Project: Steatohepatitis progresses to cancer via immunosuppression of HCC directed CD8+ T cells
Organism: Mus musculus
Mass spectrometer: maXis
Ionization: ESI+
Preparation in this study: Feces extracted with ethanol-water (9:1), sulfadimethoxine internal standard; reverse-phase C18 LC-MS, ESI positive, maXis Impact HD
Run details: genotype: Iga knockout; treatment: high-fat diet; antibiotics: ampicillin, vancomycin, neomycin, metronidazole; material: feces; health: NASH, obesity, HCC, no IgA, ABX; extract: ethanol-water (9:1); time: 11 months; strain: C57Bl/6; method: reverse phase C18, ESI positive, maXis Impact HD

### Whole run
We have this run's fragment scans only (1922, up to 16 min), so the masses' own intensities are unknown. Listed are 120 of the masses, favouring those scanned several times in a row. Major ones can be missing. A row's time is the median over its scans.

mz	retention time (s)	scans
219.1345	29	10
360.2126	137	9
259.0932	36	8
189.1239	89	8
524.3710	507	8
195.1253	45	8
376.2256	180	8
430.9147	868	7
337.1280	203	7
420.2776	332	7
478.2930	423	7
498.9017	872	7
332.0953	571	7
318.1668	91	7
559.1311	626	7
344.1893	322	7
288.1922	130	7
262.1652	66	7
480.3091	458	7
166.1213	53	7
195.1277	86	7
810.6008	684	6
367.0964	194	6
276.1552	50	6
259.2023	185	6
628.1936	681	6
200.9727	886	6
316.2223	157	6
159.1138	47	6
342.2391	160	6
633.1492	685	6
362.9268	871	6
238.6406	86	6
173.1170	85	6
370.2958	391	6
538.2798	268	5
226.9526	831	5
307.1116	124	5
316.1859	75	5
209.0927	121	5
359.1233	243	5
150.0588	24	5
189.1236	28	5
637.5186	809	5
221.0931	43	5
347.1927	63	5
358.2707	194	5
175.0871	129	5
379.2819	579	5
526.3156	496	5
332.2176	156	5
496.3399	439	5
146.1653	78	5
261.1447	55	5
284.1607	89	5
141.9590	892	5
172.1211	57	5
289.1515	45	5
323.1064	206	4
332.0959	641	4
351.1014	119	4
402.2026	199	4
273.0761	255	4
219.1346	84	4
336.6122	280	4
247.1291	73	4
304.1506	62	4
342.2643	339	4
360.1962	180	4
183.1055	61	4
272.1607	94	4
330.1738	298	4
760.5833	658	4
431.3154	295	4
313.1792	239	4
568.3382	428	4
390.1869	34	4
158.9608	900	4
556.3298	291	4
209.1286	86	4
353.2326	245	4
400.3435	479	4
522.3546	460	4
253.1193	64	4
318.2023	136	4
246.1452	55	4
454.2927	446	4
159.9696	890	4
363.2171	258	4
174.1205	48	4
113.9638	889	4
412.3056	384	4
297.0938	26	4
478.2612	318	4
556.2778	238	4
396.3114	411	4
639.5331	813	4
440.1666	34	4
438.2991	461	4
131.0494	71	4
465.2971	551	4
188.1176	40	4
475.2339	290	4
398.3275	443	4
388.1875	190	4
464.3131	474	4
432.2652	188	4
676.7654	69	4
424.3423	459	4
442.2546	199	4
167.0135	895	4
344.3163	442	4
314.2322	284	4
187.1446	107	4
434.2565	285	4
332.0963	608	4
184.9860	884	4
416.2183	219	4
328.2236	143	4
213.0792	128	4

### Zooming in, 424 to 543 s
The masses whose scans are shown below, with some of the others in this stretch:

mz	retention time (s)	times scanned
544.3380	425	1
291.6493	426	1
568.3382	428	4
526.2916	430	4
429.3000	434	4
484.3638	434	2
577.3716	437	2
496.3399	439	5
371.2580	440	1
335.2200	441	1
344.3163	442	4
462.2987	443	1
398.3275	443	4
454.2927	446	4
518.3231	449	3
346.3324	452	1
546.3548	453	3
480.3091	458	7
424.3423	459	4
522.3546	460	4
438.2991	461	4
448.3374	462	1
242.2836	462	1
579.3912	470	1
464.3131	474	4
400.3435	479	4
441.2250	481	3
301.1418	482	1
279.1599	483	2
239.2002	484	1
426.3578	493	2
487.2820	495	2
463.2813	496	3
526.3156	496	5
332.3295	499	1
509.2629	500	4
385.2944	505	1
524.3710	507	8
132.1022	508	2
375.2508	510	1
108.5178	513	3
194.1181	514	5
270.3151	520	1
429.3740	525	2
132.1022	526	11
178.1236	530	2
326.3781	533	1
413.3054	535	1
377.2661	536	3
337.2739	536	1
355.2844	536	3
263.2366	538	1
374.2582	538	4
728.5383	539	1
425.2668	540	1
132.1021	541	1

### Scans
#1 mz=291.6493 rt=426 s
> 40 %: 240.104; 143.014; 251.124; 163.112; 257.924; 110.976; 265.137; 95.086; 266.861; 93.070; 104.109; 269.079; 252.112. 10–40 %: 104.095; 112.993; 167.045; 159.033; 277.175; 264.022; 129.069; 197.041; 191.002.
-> Not annotated.

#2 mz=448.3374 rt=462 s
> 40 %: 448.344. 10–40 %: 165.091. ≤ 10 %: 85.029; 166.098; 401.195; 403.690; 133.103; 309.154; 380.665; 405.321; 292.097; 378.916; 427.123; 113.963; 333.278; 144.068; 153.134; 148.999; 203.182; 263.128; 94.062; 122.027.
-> Tentative composition C27H46NO4+. This scan alone may not settle the call.

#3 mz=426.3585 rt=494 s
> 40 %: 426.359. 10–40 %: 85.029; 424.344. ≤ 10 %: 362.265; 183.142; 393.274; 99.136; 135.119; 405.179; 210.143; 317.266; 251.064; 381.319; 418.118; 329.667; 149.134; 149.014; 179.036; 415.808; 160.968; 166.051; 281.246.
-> Tentative composition C25H48NO4+.

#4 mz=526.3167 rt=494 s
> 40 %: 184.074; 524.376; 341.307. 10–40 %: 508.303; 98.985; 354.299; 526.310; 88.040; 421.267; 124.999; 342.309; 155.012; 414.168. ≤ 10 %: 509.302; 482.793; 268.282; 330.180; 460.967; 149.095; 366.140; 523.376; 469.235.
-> Likely the lipid LPS 18:0 (C24H48NO9P, [M+H]+). Estimated probability 0.84.
Peak formulas, by exact mass:
  m/z 88.040 C3H6NO2+
  m/z 98.985 H4O4P+
  m/z 124.999 C2H6O4P+
  m/z 149.095 C10H13O+
  m/z 341.307 C21H41O3+
  m/z 354.299 C21H40NO3+
  m/z 508.303 C24H47NO8P+
  m/z 526.310 C24H49NO9P+ precursor

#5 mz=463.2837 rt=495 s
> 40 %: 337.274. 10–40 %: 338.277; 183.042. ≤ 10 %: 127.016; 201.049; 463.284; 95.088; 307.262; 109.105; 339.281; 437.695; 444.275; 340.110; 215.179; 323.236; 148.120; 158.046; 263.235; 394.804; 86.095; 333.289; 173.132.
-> Tentatively CCCCCC=CCC=CCCCCCCCC(=O)OCC(O)COP(=O)(O)OCC or a related isomer (C23H43O7P, [M+H]+). Estimated probability 0.52.
Peak formulas, by exact mass:
  m/z 183.042 C5H12O5P+
  m/z 337.274 C21H37O3+
  m/z 463.284 C23H44O7P+ precursor
Candidates for C23H43O7P [M+H]+, with the chance of each:
  CCCCCC=CCC=CCCCCCCCC(=O)OCC(O)COP(=O)(O)OCC: 0.41
  CCCCCC=CCC=CCCCCCCCC(=O)OC(CO)COP(=O)(O)OCC (in silico): 0.05
  not listed: 0.54

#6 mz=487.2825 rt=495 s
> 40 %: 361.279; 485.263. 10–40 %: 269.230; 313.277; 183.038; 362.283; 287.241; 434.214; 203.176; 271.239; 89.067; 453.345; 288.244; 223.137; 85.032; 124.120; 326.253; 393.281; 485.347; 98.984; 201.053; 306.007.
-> Tentative composition C25H44O7P+. This scan alone may not settle the call.

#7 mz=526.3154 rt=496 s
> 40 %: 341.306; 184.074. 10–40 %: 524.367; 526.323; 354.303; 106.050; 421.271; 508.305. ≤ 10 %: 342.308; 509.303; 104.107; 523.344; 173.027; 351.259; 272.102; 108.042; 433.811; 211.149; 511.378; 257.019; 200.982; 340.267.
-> Likely the lipid LPS 18:0 (C24H48NO9P, [M+H]+). Estimated probability 0.84.
Peak formulas, by exact mass:
  m/z 104.107 C5H14NO+
  m/z 106.050 C3H8NO3+
  m/z 211.149 C16H19+
  m/z 257.019 C10H10O6P+
  m/z 341.306 C21H41O3+
  m/z 354.303 C21H40NO3+
  m/z 421.271 C21H42O6P+
  m/z 508.305 C24H47NO8P+

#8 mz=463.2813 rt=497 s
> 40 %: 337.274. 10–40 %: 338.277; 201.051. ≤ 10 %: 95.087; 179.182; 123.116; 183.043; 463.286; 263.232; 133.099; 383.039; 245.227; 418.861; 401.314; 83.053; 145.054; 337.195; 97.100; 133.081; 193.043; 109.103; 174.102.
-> Likely CCCCCC=CCC=CCCCCCCCC(=O)OCC(O)COP(=O)(O)OCC or a close isomer (C23H43O7P, [M+H]+). Estimated probability 0.72. Class: Glycerophospholipids.
Peak formulas, by exact mass:
  m/z 95.087 C7H11+
  m/z 123.116 C9H15+
  m/z 201.051 C5H14O6P+
  m/z 337.274 C21H37O3+

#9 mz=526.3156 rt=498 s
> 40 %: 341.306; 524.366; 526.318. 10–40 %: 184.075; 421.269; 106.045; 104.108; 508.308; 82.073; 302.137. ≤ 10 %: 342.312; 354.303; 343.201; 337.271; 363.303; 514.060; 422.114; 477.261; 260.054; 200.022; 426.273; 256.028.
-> Likely the lipid LPS 18:0 (C24H48NO9P, [M+H]+). Estimated probability 0.84.
Peak formulas, by exact mass:
  m/z 104.108 C5H14NO+
  m/z 302.137 C10H25NO7P+
  m/z 337.271 C21H37O3+
  m/z 341.306 C21H41O3+
  m/z 363.303 C20H44O3P+
  m/z 421.269 C21H42O6P+
  m/z 477.261 C23H42O8P+
  m/z 508.308 C24H47NO8P+
  m/z 526.318 C24H49NO9P+ precursor

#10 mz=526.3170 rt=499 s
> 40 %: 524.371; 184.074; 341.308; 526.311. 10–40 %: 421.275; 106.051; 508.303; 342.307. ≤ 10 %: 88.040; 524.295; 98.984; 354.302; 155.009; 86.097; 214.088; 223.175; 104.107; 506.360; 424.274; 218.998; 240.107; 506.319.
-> The ion is C24H49NO9P+. Estimated probability 1.00.
Peak formulas, by exact mass:
  m/z 86.097 C5H12N+
  m/z 88.040 C3H6NO2+
  m/z 98.984 H4O4P+
  m/z 104.107 C5H14NO+
  m/z 106.051 C3H8NO3+
  m/z 155.009 C3H8O5P+
  m/z 214.088 C13H12NO2+
  m/z 341.308 C21H41O3+
  m/z 354.302 C21H40NO3+
  m/z 424.274 C23H38NO6+
  m/z 508.303 C24H47NO8P+
  m/z 526.311 C24H49NO9P+ precursor

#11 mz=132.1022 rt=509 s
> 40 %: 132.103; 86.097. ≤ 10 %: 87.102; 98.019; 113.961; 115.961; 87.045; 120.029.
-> Tentatively Leucine, CC(C)CC(N)C(=O)O or a related isomer (C6H13NO2, [M+H]+). Estimated probability 0.60. Class: Carboxylic acids and derivatives.
Peak formulas, by exact mass:
  m/z 86.097 C5H12N+
  m/z 132.103 C6H14NO2+ precursor

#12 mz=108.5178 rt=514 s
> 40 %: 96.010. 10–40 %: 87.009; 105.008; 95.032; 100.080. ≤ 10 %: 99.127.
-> Unassigned.

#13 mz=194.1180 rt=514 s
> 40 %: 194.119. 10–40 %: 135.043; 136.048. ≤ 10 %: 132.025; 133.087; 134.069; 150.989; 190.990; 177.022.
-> Ion C11H16NO2+, likely [M+H]+ of C11H15NO2; structure open.

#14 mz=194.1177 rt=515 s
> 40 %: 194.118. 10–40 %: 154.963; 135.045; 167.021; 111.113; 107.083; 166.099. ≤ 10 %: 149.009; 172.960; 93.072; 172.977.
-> Tentative composition C11H16NO2+.

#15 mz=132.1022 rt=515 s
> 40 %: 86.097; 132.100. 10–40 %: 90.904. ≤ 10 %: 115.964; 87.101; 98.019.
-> Candidate ion formulas, none certain: C6H14NO2+ 0.28. Precursor loses CH2O2 to 86.097. Fragments with one fitting formula: 86.097 C5H12N+.

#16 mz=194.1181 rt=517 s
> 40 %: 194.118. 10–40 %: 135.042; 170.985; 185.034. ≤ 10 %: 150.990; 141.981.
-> The ion is C11H16NO2+. This scan alone may not settle the call.

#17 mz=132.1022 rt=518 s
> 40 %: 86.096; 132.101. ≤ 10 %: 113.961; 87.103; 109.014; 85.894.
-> Tentatively Leucine, CC(C)CC(N)C(=O)O or a related isomer (C6H13NO2, [M+H]+). Estimated probability 0.61. Class: Carboxylic acids and derivatives.
Peak formulas, by exact mass:
  m/z 86.096 C5H12N+
  m/z 132.101 C6H14NO2+ precursor

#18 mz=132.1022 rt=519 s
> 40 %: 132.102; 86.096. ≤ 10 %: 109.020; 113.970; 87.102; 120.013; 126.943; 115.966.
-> Tentatively Leucine, CC(C)CC(N)C(=O)O or a related isomer (C6H13NO2, [M+H]+). Estimated probability 0.60. Class: Carboxylic acids and derivatives. This scan alone may not settle the call.
Peak formulas, by exact mass:
  m/z 86.096 C5H12N+
  m/z 132.102 C6H14NO2+ precursor

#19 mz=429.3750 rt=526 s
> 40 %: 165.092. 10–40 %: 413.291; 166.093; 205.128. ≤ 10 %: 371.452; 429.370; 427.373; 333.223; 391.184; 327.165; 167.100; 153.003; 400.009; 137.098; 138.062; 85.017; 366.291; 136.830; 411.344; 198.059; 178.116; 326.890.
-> The ion is C29H49O2+. This scan alone may not settle the call. Estimated probability 0.92.
Peak formulas, by exact mass:
  m/z 165.092 C10H13O2+
  m/z 429.370 C29H49O2+ precursor

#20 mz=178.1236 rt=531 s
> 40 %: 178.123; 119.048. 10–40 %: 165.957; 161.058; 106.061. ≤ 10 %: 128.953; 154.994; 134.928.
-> The ion is C11H16NO+. This scan alone may not settle the call.

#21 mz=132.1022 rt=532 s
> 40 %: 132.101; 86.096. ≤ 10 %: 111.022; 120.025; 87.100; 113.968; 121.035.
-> Tentatively Leucine, CC(C)CC(N)C(=O)O or a related isomer (C6H13NO2, [M+H]+). Estimated probability 0.59. Class: Carboxylic acids and derivatives. This scan alone may not settle the call.
Peak formulas, by exact mass:
  m/z 86.096 C5H12N+
  m/z 132.101 C6H14NO2+ precursor

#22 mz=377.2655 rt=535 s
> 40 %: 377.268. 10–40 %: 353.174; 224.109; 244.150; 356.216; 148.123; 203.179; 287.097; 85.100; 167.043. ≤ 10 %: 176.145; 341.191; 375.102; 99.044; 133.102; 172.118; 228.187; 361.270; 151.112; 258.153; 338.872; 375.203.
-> The ion is C21H38NaO4+. This ion alone may not settle the call.

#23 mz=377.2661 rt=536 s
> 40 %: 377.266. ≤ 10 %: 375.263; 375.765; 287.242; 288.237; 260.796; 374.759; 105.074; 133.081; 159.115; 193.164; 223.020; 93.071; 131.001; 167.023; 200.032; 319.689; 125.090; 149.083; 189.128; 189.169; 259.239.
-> Tentative composition C21H38NaO4+. This scan alone may not settle the call.

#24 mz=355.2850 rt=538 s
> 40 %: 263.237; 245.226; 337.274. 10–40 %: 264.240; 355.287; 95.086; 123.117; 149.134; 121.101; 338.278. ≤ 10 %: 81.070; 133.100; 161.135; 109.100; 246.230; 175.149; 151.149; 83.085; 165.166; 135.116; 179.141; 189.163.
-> C21H38O4, seen as [M+H]+: MG 18:2. Double-bond position and branching are not determined.
Peak formulas, by exact mass:
  m/z 81.070 C6H9+
  m/z 83.085 C6H11+
  m/z 95.086 C7H11+
  m/z 109.100 C8H13+
  m/z 121.101 C9H13+
  m/z 123.117 C9H15+
  m/z 133.100 C10H13+
  m/z 135.116 C10H15+
  m/z 151.149 C11H19+
  m/z 175.149 C13H19+
  m/z 179.141 C12H19O+
  m/z 189.163 C14H21+
  m/z 245.226 C18H29+
  m/z 263.237 C18H31O+
  m/z 337.274 C21H37O3+
  m/z 355.287 C21H39O4+ precursor

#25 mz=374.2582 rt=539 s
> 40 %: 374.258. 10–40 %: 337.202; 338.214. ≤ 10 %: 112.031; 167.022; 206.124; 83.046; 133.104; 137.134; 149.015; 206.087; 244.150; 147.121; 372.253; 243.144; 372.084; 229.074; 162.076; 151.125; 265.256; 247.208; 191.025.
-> Fragments with one fitting formula: 137.134 C10H17+.

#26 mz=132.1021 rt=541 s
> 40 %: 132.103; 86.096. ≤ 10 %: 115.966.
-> Tentatively Leucine, CC(C)CC(N)C(=O)O or a related isomer (C6H13NO2, [M+H]+). Estimated probability 0.65. Class: Carboxylic acids and derivatives.
Peak formulas, by exact mass:
  m/z 86.096 C5H12N+
  m/z 132.103 C6H14NO2+ precursor

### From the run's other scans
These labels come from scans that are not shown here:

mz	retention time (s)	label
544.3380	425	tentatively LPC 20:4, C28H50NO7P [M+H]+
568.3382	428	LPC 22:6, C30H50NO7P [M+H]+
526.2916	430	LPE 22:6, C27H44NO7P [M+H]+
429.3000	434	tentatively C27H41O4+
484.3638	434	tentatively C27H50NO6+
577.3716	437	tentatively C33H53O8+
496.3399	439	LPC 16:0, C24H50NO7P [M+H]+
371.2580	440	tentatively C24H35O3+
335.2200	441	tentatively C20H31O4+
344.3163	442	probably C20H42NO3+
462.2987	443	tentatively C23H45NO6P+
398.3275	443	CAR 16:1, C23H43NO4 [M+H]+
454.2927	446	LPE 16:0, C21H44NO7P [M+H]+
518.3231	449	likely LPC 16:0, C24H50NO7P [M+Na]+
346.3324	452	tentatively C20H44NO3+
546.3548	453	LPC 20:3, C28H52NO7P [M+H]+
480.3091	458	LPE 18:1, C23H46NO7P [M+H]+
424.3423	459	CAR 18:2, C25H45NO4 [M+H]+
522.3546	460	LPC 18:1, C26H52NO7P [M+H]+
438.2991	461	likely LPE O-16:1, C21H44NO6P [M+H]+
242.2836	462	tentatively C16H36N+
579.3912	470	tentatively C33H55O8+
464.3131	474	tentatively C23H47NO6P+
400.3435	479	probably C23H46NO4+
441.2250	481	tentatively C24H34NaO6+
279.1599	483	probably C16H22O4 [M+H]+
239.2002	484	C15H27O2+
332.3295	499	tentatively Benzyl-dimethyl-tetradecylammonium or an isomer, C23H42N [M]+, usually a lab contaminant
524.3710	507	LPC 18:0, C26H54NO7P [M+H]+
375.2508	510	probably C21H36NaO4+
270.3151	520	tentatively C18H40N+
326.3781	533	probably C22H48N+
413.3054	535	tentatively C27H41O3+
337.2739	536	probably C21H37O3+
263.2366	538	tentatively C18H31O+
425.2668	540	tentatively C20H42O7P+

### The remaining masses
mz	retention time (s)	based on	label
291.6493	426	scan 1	unknown
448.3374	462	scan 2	tentatively C27H46NO4+
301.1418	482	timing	probably [M+Na]+ of the molecule that gives 279.1599 (C16H22O4)
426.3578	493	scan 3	tentatively C25H48NO4+
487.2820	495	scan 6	tentatively C25H44O7P+
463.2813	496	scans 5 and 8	likely CCCCCC=CCC=CCCCCCCCC(=O)OCC(O)COP(=O)(O)OCC or an isomer, C23H43O7P [M+H]+
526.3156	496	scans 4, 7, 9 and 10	likely LPS 18:0, C24H48NO9P [M+H]+
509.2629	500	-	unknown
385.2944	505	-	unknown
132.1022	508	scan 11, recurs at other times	tentatively Leucine or an isomer, C6H13NO2 [M+H]+ (perhaps background, or a peak's tail)
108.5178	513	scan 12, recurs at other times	unknown (perhaps background, or a peak's tail)
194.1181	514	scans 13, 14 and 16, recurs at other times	probably C11H15NO2 [M+H]+ (perhaps background, or a peak's tail)
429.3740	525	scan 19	probably C29H49O2+
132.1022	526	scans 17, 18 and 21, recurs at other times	tentatively Leucine or an isomer, C6H13NO2 [M+H]+ (perhaps background, or a peak's tail)
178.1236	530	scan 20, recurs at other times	probably C11H16NO+ (perhaps background, or a peak's tail)
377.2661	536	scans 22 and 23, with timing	probably [M+Na]+ of the molecule that gives 355.2844 (putatively MG 18:2)
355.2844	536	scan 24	putatively MG 18:2, C21H38O4 [M+H]+
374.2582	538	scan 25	unknown
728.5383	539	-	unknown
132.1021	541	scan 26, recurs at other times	tentatively Leucine or an isomer, C6H13NO2 [M+H]+ (perhaps background, or a peak's tail)

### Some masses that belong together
- At 483 s, 2 masses probably come from one molecule, C16H22O4: 279.1599 [M+H]+ and 301.1418 [M+Na]+.
- At 536 s, 2 masses probably come from one molecule, putatively MG 18:2 (C21H38O4): 355.2844 [M+H]+ and 377.2661 [M+Na]+.